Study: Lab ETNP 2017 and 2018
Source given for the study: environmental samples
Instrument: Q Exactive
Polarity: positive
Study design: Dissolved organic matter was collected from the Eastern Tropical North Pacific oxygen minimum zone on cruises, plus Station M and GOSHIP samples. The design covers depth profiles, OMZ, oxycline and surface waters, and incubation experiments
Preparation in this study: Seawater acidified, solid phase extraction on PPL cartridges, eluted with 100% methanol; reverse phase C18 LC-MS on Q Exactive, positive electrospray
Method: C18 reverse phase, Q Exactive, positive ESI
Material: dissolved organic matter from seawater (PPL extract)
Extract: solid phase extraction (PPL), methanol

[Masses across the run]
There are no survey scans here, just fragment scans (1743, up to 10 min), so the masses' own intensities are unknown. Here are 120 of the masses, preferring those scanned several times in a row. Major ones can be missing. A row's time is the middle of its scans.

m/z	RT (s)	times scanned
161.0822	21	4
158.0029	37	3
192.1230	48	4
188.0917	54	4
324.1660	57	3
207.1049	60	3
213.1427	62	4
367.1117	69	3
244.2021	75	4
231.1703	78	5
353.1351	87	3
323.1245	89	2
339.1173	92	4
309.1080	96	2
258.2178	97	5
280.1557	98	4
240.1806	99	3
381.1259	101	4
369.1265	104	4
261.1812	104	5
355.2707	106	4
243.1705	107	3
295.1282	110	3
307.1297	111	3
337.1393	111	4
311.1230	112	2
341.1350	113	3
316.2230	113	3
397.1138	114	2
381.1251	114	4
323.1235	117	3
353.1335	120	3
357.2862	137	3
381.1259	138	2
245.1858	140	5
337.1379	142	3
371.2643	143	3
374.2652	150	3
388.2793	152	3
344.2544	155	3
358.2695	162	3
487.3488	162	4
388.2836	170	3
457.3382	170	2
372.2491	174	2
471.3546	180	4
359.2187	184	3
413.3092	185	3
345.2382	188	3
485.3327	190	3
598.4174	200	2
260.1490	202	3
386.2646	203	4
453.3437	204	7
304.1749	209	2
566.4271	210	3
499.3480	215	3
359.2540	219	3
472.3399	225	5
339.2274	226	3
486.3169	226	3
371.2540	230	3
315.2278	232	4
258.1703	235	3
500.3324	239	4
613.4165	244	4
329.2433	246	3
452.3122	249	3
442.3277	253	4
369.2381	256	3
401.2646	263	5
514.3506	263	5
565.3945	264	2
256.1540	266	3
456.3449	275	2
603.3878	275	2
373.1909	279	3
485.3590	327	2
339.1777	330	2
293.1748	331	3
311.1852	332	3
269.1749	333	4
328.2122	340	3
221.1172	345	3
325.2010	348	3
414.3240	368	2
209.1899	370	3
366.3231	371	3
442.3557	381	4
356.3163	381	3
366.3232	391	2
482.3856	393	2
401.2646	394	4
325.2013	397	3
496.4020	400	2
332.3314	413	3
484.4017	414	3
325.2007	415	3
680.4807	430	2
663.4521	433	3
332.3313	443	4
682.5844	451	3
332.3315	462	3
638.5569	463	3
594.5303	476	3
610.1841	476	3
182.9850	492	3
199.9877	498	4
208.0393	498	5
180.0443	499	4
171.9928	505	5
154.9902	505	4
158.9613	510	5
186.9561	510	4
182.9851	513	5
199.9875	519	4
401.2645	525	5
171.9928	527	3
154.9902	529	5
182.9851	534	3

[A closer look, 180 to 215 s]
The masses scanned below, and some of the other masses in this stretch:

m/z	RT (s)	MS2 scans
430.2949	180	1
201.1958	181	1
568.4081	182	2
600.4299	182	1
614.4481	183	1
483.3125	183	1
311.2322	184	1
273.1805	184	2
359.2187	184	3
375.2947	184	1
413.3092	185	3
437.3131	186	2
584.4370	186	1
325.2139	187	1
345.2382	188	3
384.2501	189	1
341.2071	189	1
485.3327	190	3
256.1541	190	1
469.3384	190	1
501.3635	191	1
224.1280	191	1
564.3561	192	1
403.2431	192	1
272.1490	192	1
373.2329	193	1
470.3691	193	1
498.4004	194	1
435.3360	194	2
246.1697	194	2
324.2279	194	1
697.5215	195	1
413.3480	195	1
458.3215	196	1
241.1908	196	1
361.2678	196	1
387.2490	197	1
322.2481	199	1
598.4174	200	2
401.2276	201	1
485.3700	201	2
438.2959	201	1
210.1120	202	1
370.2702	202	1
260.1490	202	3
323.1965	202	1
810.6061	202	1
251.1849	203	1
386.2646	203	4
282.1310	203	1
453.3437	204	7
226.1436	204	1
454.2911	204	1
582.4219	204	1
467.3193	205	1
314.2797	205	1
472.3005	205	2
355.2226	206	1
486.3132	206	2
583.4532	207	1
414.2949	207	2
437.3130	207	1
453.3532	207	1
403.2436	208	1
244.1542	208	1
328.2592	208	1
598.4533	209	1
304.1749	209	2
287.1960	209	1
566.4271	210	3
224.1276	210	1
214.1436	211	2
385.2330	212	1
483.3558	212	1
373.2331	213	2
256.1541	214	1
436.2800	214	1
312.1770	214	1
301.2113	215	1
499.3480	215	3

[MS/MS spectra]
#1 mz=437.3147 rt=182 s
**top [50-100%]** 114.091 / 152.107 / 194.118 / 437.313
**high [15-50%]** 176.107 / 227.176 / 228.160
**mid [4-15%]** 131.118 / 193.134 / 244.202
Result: C23H41N4O4+; most likely C23H40N4O4 as [M+H]+. No structure assigned. Confidence 0.75.
Peak formulas, by exact mass: 437.313 precursor; 244.202 C12H26N3O2+; 228.160 C12H22NO3+; 227.176 C12H23N2O2+; 194.118 C11H16NO2+; 193.134 C11H17N2O+; 176.107 C11H14NO+; 152.107 C9H14NO+; 131.118 C6H15N2O+; 114.091 C6H12NO+

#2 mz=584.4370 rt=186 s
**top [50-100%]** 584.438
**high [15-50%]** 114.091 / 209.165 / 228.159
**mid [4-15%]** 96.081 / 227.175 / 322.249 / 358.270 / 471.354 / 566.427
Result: Likely NCCCCCC(=O)NCCCCCC(=O)NCCCCCC(=O)NCCCCCC(=O)NCCCCCC(=O)O (C30H57N5O6, [M+H]+). Confidence 0.80. Class: Fatty Acyls.
Peak formulas, by exact mass: 584.438 precursor; 566.427 C30H56N5O5+; 471.354 C24H47N4O5+ (*NCCCCCC(=O)NCCCCCC(=O)NCCCCCC(=O)NCCCCCC(=O)O); 358.270 C18H36N3O4+ (*NCCCCCC(=O)NCCCCCC(=O)NCCCCCC(=O)O); 322.249 C18H32N3O2+; 228.159 C12H22NO3+ (*CCCCCC(=O)NCCCCCC(=O)O); 227.175 C12H23N2O2+ (*C(=O)CCCCCNC(=O)CCCCCN); 209.165 C12H21N2O+; 114.091 C6H12NO+ (*C(=O)CCCCCN); 96.081 C6H10N+
Structure candidates for C30H57N5O6 [M+H]+, most likely first: 0.80 NCCCCCC(=O)NCCCCCC(=O)NCCCCCC(=O)NCCCCCC(=O)NCCCCCC(=O)O; 0.20 not listed

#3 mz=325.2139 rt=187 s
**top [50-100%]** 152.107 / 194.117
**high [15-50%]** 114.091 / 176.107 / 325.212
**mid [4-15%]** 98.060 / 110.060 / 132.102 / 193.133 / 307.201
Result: C17H29N2O4+; most likely C17H28N2O4 as [M+H]+. No structure assigned. Confidence 0.84.
Peak formulas, by exact mass: 325.212 precursor; 307.201 C17H27N2O3+; 194.117 C11H16NO2+; 193.133 C11H17N2O+; 176.107 C11H14NO+; 152.107 C9H14NO+; 132.102 C6H14NO2+; 114.091 C6H12NO+; 110.060 C6H8NO+; 98.060 C5H8NO+
Structure candidates for C17H28N2O4 [M+H]+, most likely first: 0.10 C#CCCC(=O)NCCCCCC(=O)NCCCCCC(=O)O (in silico); 0.90 not listed

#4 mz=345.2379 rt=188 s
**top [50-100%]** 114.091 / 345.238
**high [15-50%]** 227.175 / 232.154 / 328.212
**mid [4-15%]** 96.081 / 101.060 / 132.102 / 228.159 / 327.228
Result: C17H33N2O5+; most likely C17H32N2O5 as [M+H]+. No structure assigned. Confidence 0.97. Class: Fatty Acyls.
Peak formulas, by exact mass: 345.238 precursor; 328.212 C17H30NO5+; 327.228 C17H31N2O4+; 232.154 C11H22NO4+; 228.159 C12H22NO3+; 227.175 C12H23N2O2+; 132.102 C6H14NO2+; 114.091 C6H12NO+; 101.060 C5H9O2+; 96.081 C6H10N+

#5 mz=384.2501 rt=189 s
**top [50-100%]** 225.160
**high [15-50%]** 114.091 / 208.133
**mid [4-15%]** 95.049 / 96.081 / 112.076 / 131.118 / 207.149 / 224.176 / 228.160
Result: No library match. Ranked ion formulas (unconfirmed): C19H34N3O5+ 0.18. Fragments with one fitting formula: 131.118 C6H15N2O+, 114.091 C6H12NO+, 112.076 C6H10NO+, 96.081 C6H10N+.

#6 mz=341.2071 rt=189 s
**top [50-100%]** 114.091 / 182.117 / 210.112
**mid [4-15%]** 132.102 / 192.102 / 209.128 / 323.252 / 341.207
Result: C17H29N2O5+; most likely C17H28N2O5 as [M+H]+. No structure assigned. Confidence 0.90.
Peak formulas, by exact mass: 341.207 precursor; 210.112 C11H16NO3+; 209.128 C11H17N2O2+; 192.102 C11H14NO2+; 182.117 C10H16NO2+; 132.102 C6H14NO2+; 114.091 C6H12NO+

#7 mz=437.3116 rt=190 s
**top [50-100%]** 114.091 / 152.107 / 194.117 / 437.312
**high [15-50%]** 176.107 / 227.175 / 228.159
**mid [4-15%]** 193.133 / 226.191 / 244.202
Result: C23H41N4O4+; most likely C23H40N4O4 as [M+H]+. No structure assigned. Confidence 0.75.
Peak formulas, by exact mass: 437.312 precursor; 244.202 C12H26N3O2+; 228.159 C12H22NO3+; 227.175 C12H23N2O2+; 226.191 C12H24N3O+; 194.117 C11H16NO2+; 193.133 C11H17N2O+; 176.107 C11H14NO+; 152.107 C9H14NO+; 114.091 C6H12NO+

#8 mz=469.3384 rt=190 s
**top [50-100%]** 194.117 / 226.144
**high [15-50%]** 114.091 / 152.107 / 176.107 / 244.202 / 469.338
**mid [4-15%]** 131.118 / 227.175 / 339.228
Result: Best ion formula, uncertain: C24H45N4O5+. Confidence 0.57.
Peak formulas, by exact mass: 469.338 precursor; 339.228 C18H31N2O4+; 244.202 C12H26N3O2+; 227.175 C12H23N2O2+; 226.144 C12H20NO3+; 194.117 C11H16NO2+; 176.107 C11H14NO+; 152.107 C9H14NO+; 131.118 C6H15N2O+; 114.091 C6H12NO+

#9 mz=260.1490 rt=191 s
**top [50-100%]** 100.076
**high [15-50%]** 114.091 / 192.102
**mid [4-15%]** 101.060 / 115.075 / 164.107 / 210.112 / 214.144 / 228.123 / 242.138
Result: C12H22NO5+; most likely C12H21NO5 as [M+H]+. No structure assigned. Confidence 0.99.
Peak formulas, by exact mass: 242.138 C12H20NO4+; 228.123 C11H18NO4+; 214.144 C11H20NO3+; 210.112 C11H16NO3+; 192.102 C11H14NO2+; 164.107 C10H14NO+; 115.075 C6H11O2+; 114.091 C6H12NO+; 101.060 C5H9O2+; 100.076 C5H10NO+
Structure candidates for C12H21NO5 [M+H]+, most likely first: 0.11 O=C(O)CCCCCC(=O)NCCCCC(=O)O (in silico); 0.04 6-(5-carboxypentylamino)-6-oxohexanoic acid, O=C(O)CCCCCNC(=O)CCCCC(=O)O; 0.03 CC(C)C(NC(=O)CCCCCC(=O)O)C(=O)O (in silico); 0.82 not listed

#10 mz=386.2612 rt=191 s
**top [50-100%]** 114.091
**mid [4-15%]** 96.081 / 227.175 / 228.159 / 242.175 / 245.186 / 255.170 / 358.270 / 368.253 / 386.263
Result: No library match. No confident formula. Fragments with one fitting formula: 114.091 C6H12NO+, 96.081 C6H10N+.

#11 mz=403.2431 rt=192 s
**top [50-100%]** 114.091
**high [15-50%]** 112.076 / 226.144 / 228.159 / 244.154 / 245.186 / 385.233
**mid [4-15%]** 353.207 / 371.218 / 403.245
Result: C19H35N2O7+; most likely C19H34N2O7 as [M+H]+. No structure assigned. Confidence 0.95.
Peak formulas, by exact mass: 403.245 precursor; 385.233 C19H33N2O6+; 371.218 C18H31N2O6+; 353.207 C18H29N2O5+; 245.186 C12H25N2O3+; 244.154 C12H22NO4+; 228.159 C12H22NO3+; 226.144 C12H20NO3+; 114.091 C6H12NO+; 112.076 C6H10NO+

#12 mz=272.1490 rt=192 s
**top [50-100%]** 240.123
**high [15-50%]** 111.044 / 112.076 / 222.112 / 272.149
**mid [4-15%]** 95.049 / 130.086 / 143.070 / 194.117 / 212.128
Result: C13H22NO5+; most likely C13H21NO5 as [M+H]+. No structure assigned. Confidence 0.85.
Peak formulas, by exact mass: 272.149 precursor; 240.123 C12H18NO4+; 222.112 C12H16NO3+; 212.128 C11H18NO3+; 194.117 C11H16NO2+; 143.070 C7H11O3+; 130.086 C6H12NO2+; 112.076 C6H10NO+; 111.044 C6H7O2+; 95.049 C6H7O+

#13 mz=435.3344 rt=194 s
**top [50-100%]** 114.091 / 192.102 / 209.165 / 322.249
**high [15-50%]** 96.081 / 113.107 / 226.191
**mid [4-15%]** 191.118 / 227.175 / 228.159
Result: Best ion formula, uncertain: C24H43N4O3+. This ion alone may not settle the call. Confidence 0.67.
Peak formulas, by exact mass: 322.249 C18H32N3O2+; 228.159 C12H22NO3+; 227.175 C12H23N2O2+; 226.191 C12H24N3O+; 209.165 C12H21N2O+; 192.102 C11H14NO2+; 191.118 C11H15N2O+; 114.091 C6H12NO+; 113.107 C6H13N2+; 96.081 C6H10N+

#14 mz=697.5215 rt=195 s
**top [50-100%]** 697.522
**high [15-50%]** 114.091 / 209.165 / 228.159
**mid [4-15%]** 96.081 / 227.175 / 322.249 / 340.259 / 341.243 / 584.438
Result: Likely NCCCCCC(=O)NCCCCCC(=O)NCCCCCC(=O)NCCCCCC(=O)NCCCCCC(=O)NCCCCCC(=O)O (C36H68N6O7, [M+H]+). Confidence 0.79.
Peak formulas, by exact mass: 697.522 precursor; 584.438 C30H58N5O6+; 340.259 C18H34N3O3+ (*C(=O)CCCCCNC(=O)CCCCCNC(=O)CCCCCN); 322.249 C18H32N3O2+; 228.159 C12H22NO3+ (*CCCCCC(=O)NCCCCCC(=O)O); 227.175 C12H23N2O2+ (*C(=O)CCCCCNC(=O)CCCCCN); 209.165 C12H21N2O+; 114.091 C6H12NO+ (*C(=O)CCCCCN); 96.081 C6H10N+
Structure candidates for C36H68N6O7 [M+H]+, most likely first: 0.79 NCCCCCC(=O)NCCCCCC(=O)NCCCCCC(=O)NCCCCCC(=O)NCCCCCC(=O)NCCCCCC(=O)O; 0.21 not listed

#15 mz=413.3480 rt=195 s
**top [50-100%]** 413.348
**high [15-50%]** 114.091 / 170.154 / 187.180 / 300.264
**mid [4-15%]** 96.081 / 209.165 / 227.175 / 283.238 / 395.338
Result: C22H45N4O3+; most likely C22H44N4O3 as [M+H]+. No structure assigned. Confidence 0.99.
Peak formulas, by exact mass: 413.348 precursor; 395.338 C22H43N4O2+; 300.264 C16H34N3O2+; 283.238 C16H31N2O2+; 227.175 C12H23N2O2+; 209.165 C12H21N2O+; 187.180 C10H23N2O+; 170.154 C10H20NO+; 114.091 C6H12NO+; 96.081 C6H10N+
Structure candidates for C22H44N4O3 [M+H]+, most likely first: 0.11 CCCCNC(=O)CCCCCNC(=O)CCCCCNC(=O)CCCCCN (in silico); 0.89 not listed

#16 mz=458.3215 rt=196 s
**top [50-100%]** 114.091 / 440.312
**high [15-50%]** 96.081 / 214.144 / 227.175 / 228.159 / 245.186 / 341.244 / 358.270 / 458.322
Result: C23H44N3O6+; most likely C23H43N3O6 as [M+H]+. No structure assigned. Confidence 0.97.
Peak formulas, by exact mass: 458.322 precursor; 440.312 C23H42N3O5+; 358.270 C18H36N3O4+; 341.244 C18H33N2O4+; 245.186 C12H25N2O3+; 228.159 C12H22NO3+; 227.175 C12H23N2O2+; 214.144 C11H20NO3+; 114.091 C6H12NO+; 96.081 C6H10N+
Structure candidates for C23H43N3O6 [M+H]+, most likely first: 0.28 CC(C)(C)OC(=O)NCCCCCC(=O)NCCCCCC(=O)NCCCCCC(=O)O; 0.72 not listed

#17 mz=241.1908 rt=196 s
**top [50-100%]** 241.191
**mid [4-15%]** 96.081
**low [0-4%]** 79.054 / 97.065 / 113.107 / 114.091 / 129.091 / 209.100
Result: Best ion formula, uncertain: C13H25N2O2+. Confidence 0.65.
Peak formulas, by exact mass: 241.191 precursor; 129.091 C7H13O2+; 114.091 C6H12NO+; 113.107 C6H13N2+; 97.065 C6H9O+; 96.081 C6H10N+; 79.054 C6H7+

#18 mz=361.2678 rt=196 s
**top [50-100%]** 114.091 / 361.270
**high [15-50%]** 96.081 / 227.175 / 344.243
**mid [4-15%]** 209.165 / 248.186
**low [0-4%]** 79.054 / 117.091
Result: Level 4: C18H36N2O5 | [M+H]+.
Peak formulas, by exact mass: 361.270 precursor; 344.243 C18H34NO5+; 248.186 C12H26NO4+; 227.175 C12H23N2O2+; 117.091 C6H13O2+; 114.091 C6H12NO+; 96.081 C6H10N+; 79.054 C6H7+

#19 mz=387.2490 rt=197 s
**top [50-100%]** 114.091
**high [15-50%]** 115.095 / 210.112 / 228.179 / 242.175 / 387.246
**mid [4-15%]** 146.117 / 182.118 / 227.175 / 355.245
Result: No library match. Ranked ion formulas (unconfirmed): C19H35N2O6+ 0.20. Fragments with one fitting formula: 114.091 C6H12NO+.

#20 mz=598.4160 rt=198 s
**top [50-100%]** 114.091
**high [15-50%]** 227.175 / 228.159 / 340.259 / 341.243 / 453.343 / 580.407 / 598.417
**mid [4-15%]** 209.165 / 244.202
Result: C30H56N5O7+; most likely C30H55N5O7 as [M+H]+. No structure assigned. Confidence 0.82. Class: Fatty Acyls.
Peak formulas, by exact mass: 598.417 precursor; 580.407 C30H54N5O6+; 453.343 C24H45N4O4+; 341.243 C18H33N2O4+; 340.259 C18H34N3O3+; 244.202 C12H26N3O2+; 228.159 C12H22NO3+; 227.175 C12H23N2O2+; 209.165 C12H21N2O+; 114.091 C6H12NO+
Structure candidates for C30H55N5O7 [M+H]+, most likely first: 0.10 NC(=O)CCCCCNC(=O)CCCCCNC(=O)CCCCCNC(=O)CCCCCNC(=O)CCCCC(=O)O (in silico); 0.90 not listed

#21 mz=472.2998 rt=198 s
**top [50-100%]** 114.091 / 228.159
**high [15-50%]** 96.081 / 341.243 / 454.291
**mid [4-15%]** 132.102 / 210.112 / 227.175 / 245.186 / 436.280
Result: C23H42N3O7+; most likely C23H41N3O7 as [M+H]+. No structure assigned. Confidence 0.92.
Peak formulas, by exact mass: 454.291 C23H40N3O6+; 436.280 C23H38N3O5+; 341.243 C18H33N2O4+; 245.186 C12H25N2O3+; 228.159 C12H22NO3+; 227.175 C12H23N2O2+; 210.112 C11H16NO3+; 132.102 C6H14NO2+; 114.091 C6H12NO+; 96.081 C6H10N+

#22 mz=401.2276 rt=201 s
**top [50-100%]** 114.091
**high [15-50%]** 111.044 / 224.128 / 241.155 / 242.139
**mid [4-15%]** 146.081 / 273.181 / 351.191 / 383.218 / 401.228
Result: C19H33N2O7+; most likely C19H32N2O7 as [M+H]+. No structure assigned. Confidence 0.85.
Peak formulas, by exact mass: 401.228 precursor; 383.218 C19H31N2O6+; 351.191 C18H27N2O5+; 273.181 C13H25N2O4+; 242.139 C12H20NO4+; 241.155 C12H21N2O3+; 224.128 C12H18NO3+; 146.081 C6H12NO3+; 114.091 C6H12NO+; 111.044 C6H7O2+

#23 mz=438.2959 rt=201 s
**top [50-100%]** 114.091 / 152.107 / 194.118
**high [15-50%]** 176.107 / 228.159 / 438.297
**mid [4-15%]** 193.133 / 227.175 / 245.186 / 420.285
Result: C23H40N3O5+; most likely C23H39N3O5 as [M+H]+. No structure assigned. Confidence 0.86.
Peak formulas, by exact mass: 438.297 precursor; 420.285 C23H38N3O4+; 245.186 C12H25N2O3+; 228.159 C12H22NO3+; 227.175 C12H23N2O2+; 194.118 C11H16NO2+; 193.133 C11H17N2O+; 176.107 C11H14NO+; 152.107 C9H14NO+; 114.091 C6H12NO+

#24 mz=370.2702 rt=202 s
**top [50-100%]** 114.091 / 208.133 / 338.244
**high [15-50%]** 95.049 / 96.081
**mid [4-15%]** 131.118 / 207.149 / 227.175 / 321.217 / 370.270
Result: C19H36N3O4+; most likely C19H35N3O4 as [M+H]+. No structure assigned. Confidence 0.93.
Peak formulas, by exact mass: 370.270 precursor; 338.244 C18H32N3O3+; 321.217 C18H29N2O3+; 227.175 C12H23N2O2+; 208.133 C12H18NO2+; 207.149 C12H19N2O+; 131.118 C6H15N2O+; 114.091 C6H12NO+; 96.081 C6H10N+; 95.049 C6H7O+

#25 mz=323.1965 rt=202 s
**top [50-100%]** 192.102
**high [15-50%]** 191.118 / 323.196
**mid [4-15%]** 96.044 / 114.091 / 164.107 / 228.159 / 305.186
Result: C17H27N2O4+; most likely C17H26N2O4 as [M+H]+. No structure assigned. Confidence 0.87.
Peak formulas, by exact mass: 323.196 precursor; 305.186 C17H25N2O3+; 228.159 C12H22NO3+; 192.102 C11H14NO2+; 191.118 C11H15N2O+; 164.107 C10H14NO+; 114.091 C6H12NO+; 96.044 C5H6NO+

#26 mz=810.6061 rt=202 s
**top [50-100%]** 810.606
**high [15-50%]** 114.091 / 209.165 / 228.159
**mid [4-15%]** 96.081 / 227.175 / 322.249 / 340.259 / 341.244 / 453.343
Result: C42H80N7O8+; most likely C42H79N7O8 as [M+H]+. No structure assigned. Confidence 0.76.
Peak formulas, by exact mass: 810.606 precursor; 340.259 C18H34N3O3+; 322.249 C18H32N3O2+; 228.159 C12H22NO3+; 227.175 C12H23N2O2+; 209.165 C12H21N2O+; 114.091 C6H12NO+; 96.081 C6H10N+
Structure candidates for C42H79N7O8 [M+H]+, most likely first: 0.17 NCCCCCC(=O)NCCCCCC(=O)NCCCCCC(=O)NCCCCCC(=O)NCCCCCC(=O)NCCCCCC(=O)NCCCCCC(=O)O (in silico); 0.83 not listed

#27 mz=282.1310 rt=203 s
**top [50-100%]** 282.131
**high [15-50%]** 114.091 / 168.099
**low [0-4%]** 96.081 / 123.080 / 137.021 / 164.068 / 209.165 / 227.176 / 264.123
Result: This mass peaks at the same time as that of scan 9, and the two masses fit one molecule, C12H21NO5, as [M+H]+ there and [M+Na]+ here. The ion is then C12H21NNaO5+.
Peak formulas, by exact mass: 282.131 precursor; 168.099 C7H15NNaO2+; 164.068 C7H11NNaO2+; 137.021 C5H6NaO3+; 123.080 C8H11O+; 114.091 C6H12NO+; 96.081 C6H10N+
Structure candidates for C12H21NO5 [M+Na]+, most likely first: 0.10 O=C(O)CCCCCCNC(=O)CCCC(=O)O (in silico); 0.08 COC(=O)C(CC(C)C)NC(=O)CCCC(=O)O; 0.82 not listed

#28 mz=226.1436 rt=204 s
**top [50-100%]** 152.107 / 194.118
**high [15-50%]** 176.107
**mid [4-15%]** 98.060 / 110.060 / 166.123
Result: C12H20NO3+; most likely C12H19NO3 as [M+H]+. No structure assigned. Confidence 0.88.
Peak formulas, by exact mass: 194.118 C11H16NO2+; 176.107 C11H14NO+; 166.123 C10H16NO+; 152.107 C9H14NO+; 110.060 C6H8NO+; 98.060 C5H8NO+

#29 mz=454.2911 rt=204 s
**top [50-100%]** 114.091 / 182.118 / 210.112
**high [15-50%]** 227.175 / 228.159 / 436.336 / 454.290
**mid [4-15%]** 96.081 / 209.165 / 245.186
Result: Comes out with scan 21, and together they fit one molecule, C23H41N3O7, as [M+H]+ there and [M+H-H2O]+ here. So this ion is probably C23H40N3O6+.
Peak formulas, by exact mass: 454.290 precursor; 245.186 C12H25N2O3+; 228.159 C12H22NO3+; 227.175 C12H23N2O2+; 210.112 C11H16NO3+; 209.165 C12H21N2O+; 182.118 C10H16NO2+; 114.091 C6H12NO+; 96.081 C6H10N+
Structure candidates for C23H39N3O6 [M+H]+, most likely first: 0.11 CC1CC(=O)N(CCCCCC(=O)NCCCCCC(=O)NCCCCCC(=O)O)C1=O (in silico); 0.89 not listed

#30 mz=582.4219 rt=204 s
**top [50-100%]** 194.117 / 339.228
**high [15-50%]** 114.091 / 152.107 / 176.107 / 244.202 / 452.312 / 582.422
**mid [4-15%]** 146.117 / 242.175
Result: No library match. No confident formula. Fragments with one fitting formula: 152.107 C9H14NO+, 146.117 C7H16NO2+, 114.091 C6H12NO+.

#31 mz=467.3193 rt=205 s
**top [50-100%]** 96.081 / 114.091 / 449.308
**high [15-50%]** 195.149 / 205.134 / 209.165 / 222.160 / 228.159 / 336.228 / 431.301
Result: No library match. No confident formula. Neutral losses: H2O to 449.308. Fragments with one fitting formula: 114.091 C6H12NO+, 96.081 C6H10N+.

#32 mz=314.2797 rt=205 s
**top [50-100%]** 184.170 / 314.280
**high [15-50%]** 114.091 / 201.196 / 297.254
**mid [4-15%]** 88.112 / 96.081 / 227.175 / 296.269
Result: [M+H]+ of C17H35N3O2; a weak lead is 6-amino-N-[6-oxo-6-(pentylamino)hexyl]hexanamide, CCCCCNC(=O)CCCCCNC(=O)CCCCCN or something close to it. Confidence 0.51.
Peak formulas, by exact mass: 314.280 precursor; 297.254 C17H33N2O2+; 296.269 C17H34N3O+; 227.175 C12H23N2O2+; 201.196 C11H25N2O+; 184.170 C11H22NO+; 114.091 C6H12NO+; 96.081 C6H10N+; 88.112 C5H14N+
Structure candidates for C17H35N3O2 [M+H]+, most likely first: 0.29 6-amino-N-[6-oxo-6-(pentylamino)hexyl]hexanamide, CCCCCNC(=O)CCCCCNC(=O)CCCCCN; 0.71 not listed

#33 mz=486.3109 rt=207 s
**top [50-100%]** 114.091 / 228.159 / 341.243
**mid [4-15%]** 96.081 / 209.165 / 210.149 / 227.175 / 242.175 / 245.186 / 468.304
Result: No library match. No confident formula. Fragments with one fitting formula: 114.091 C6H12NO+, 96.081 C6H10N+.

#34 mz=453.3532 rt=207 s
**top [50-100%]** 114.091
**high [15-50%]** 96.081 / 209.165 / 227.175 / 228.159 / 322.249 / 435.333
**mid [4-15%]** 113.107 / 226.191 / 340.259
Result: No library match. No confident formula. Fragments with one fitting formula: 114.091 C6H12NO+, 113.107 C6H13N2+, 96.081 C6H10N+.

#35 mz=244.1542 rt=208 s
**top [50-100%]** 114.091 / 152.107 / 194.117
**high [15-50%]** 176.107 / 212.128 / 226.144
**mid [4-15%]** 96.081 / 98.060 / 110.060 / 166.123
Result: Composition C12H22NO4+; not identified further. Confidence 1.00. Class: Fatty Acyls.
Peak formulas, by exact mass: 226.144 C12H20NO3+; 212.128 C11H18NO3+; 194.117 C11H16NO2+; 176.107 C11H14NO+; 166.123 C10H16NO+; 152.107 C9H14NO+; 114.091 C6H12NO+; 110.060 C6H8NO+; 98.060 C5H8NO+; 96.081 C6H10N+

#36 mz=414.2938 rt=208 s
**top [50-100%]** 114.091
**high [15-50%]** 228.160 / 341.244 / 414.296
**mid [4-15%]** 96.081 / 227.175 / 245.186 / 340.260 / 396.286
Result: C21H40N3O5+; most likely C21H39N3O5 as [M+H]+. No structure assigned. Confidence 0.96. Class: Fatty Acyls.
Peak formulas, by exact mass: 414.296 precursor; 396.286 C21H38N3O4+; 341.244 C18H33N2O4+; 340.260 C18H34N3O3+; 245.186 C12H25N2O3+; 228.160 C12H22NO3+; 227.175 C12H23N2O2+; 114.091 C6H12NO+; 96.081 C6H10N+
Structure candidates for C21H39N3O5 [M+H]+, most likely first: 0.19 CCC(=O)NCCCCCC(=O)NCCCCCC(=O)NCCCCCC(=O)O (in silico); 0.81 not listed

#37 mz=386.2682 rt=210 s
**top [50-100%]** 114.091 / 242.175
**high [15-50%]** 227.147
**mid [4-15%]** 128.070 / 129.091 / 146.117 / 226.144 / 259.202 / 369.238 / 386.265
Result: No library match. Ranked ion formulas (unconfirmed): C24H36NO3+ 0.66. Assuming C24H36NO3+: fragments: 242.175 C13H24NO3+, 226.144 C12H20NO3+, 146.117 C7H16NO2+, 129.091 C7H13O2+, 128.070 C6H10NO2+, 114.091 C6H12NO+.

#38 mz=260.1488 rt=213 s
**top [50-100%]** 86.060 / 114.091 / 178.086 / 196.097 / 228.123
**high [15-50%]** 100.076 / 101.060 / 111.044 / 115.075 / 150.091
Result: C12H22NO5+; most likely C12H21NO5 as [M+H]+. No structure assigned. Confidence 0.95.
Peak formulas, by exact mass: 228.123 C11H18NO4+; 196.097 C10H14NO3+; 178.086 C10H12NO2+; 150.091 C9H12NO+; 115.075 C6H11O2+; 114.091 C6H12NO+; 111.044 C6H7O2+; 101.060 C5H9O2+; 100.076 C5H10NO+; 86.060 C4H8NO+

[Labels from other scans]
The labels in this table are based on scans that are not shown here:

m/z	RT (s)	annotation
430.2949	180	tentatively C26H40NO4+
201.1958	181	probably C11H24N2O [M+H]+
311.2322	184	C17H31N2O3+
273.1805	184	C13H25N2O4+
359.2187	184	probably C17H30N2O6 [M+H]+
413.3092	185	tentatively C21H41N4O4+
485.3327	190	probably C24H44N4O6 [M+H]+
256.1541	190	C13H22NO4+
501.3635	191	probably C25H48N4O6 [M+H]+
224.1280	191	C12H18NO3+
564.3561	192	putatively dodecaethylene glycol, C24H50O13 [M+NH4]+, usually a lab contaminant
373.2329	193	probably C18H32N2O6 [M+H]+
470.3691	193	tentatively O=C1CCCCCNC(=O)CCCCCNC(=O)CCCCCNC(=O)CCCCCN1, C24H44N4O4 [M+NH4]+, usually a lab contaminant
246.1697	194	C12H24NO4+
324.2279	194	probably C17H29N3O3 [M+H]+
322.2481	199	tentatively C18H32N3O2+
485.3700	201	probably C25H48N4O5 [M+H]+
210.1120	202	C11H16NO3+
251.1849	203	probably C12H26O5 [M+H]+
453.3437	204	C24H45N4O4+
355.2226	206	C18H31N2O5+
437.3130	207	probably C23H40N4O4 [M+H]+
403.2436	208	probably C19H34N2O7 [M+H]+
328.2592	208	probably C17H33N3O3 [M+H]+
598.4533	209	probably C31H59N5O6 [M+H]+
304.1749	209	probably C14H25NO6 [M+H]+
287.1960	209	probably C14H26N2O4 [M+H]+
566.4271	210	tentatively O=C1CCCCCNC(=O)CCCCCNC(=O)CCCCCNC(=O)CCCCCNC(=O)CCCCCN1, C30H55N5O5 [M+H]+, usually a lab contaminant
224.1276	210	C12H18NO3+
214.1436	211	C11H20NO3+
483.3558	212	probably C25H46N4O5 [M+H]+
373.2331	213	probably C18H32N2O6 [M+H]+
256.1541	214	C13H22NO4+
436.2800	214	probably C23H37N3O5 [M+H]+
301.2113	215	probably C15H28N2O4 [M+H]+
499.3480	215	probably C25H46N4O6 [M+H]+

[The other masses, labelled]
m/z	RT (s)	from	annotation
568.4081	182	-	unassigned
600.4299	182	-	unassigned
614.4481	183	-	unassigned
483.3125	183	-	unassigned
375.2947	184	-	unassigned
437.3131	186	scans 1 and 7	probably C23H40N4O4 [M+H]+
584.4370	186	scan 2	likely NCCCCCC(=O)NCCCCCC(=O)NCCCCCC(=O)NCCCCCC(=O)NCCCCCC(=O)O, C30H57N5O6 [M+H]+, usually a lab contaminant
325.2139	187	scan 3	probably C17H28N2O4 [M+H]+
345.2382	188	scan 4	probably C17H32N2O5 [M+H]+
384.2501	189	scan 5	unassigned
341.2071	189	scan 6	probably C17H28N2O5 [M+H]+
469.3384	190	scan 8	tentatively C24H45N4O5+
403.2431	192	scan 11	probably C19H34N2O7 [M+H]+
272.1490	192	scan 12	probably C13H21NO5 [M+H]+
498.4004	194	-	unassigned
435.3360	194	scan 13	tentatively C24H43N4O3+
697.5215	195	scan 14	likely NCCCCCC(=O)NCCCCCC(=O)NCCCCCC(=O)NCCCCCC(=O)NCCCCCC(=O)NCCCCCC(=O)O, C36H68N6O7 [M+H]+, usually a lab contaminant
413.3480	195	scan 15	probably C22H44N4O3 [M+H]+
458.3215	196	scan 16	probably C23H43N3O6 [M+H]+
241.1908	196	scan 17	tentatively C13H25N2O2+
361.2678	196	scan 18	probably C18H36N2O5 [M+H]+
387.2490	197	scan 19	unassigned
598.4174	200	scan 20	probably C30H55N5O7 [M+H]+
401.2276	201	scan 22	probably C19H32N2O7 [M+H]+
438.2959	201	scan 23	probably C23H39N3O5 [M+H]+
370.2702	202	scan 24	probably C19H35N3O4 [M+H]+
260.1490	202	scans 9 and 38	probably C12H21NO5 [M+H]+
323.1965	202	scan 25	probably C17H26N2O4 [M+H]+
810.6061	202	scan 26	probably C42H79N7O8 [M+H]+
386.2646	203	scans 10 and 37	unassigned
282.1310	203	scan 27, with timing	probably [M+Na]+ of the molecule that gives 260.1490 (C12H21NO5)
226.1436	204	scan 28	probably C12H19NO3 [M+H]+
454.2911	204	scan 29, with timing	probably [M+H-H2O]+ of the molecule that gives 472.3005 (C23H41N3O7)
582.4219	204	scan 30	unassigned
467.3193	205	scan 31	unassigned
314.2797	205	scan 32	tentatively 6-amino-N-[6-oxo-6-(pentylamino)hexyl]hexanamide or an isomer, C17H35N3O2 [M+H]+, usually a lab contaminant
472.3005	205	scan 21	probably C23H41N3O7 [M+H]+
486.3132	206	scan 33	unassigned
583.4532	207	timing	probably [M+NH4]+ of the molecule that gives 566.4271 (C30H55N5O5), usually a lab contaminant
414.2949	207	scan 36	probably C21H39N3O5 [M+H]+
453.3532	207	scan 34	unassigned
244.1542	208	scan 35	C12H22NO4+
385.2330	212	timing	probably [M+H-H2O]+ of the molecule that gives 403.2436 (C19H34N2O7)
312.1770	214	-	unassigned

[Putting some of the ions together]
- At 202 s, 2 masses probably come from one molecule, C12H21NO5: 260.1490 [M+H]+ and 282.1310 [M+Na]+.
- At 205 s, 2 masses probably come from one molecule, C23H41N3O7: 472.3005 [M+H]+ and 454.2911 [M+H-H2O]+.
- At 208 s, 2 masses probably come from one molecule, C19H34N2O7: 403.2436 [M+H]+ and 385.2330 [M+H-H2O]+.
- At 210 s, 2 masses probably come from one molecule, tentatively O=C1CCCCCNC(=O)CCCCCNC(=O)CCCCCNC(=O)CCCCCNC(=O)CCCCCN1 (C30H55N5O5), usually a lab contaminant: 566.4271 [M+H]+ and 583.4532 [M+NH4]+.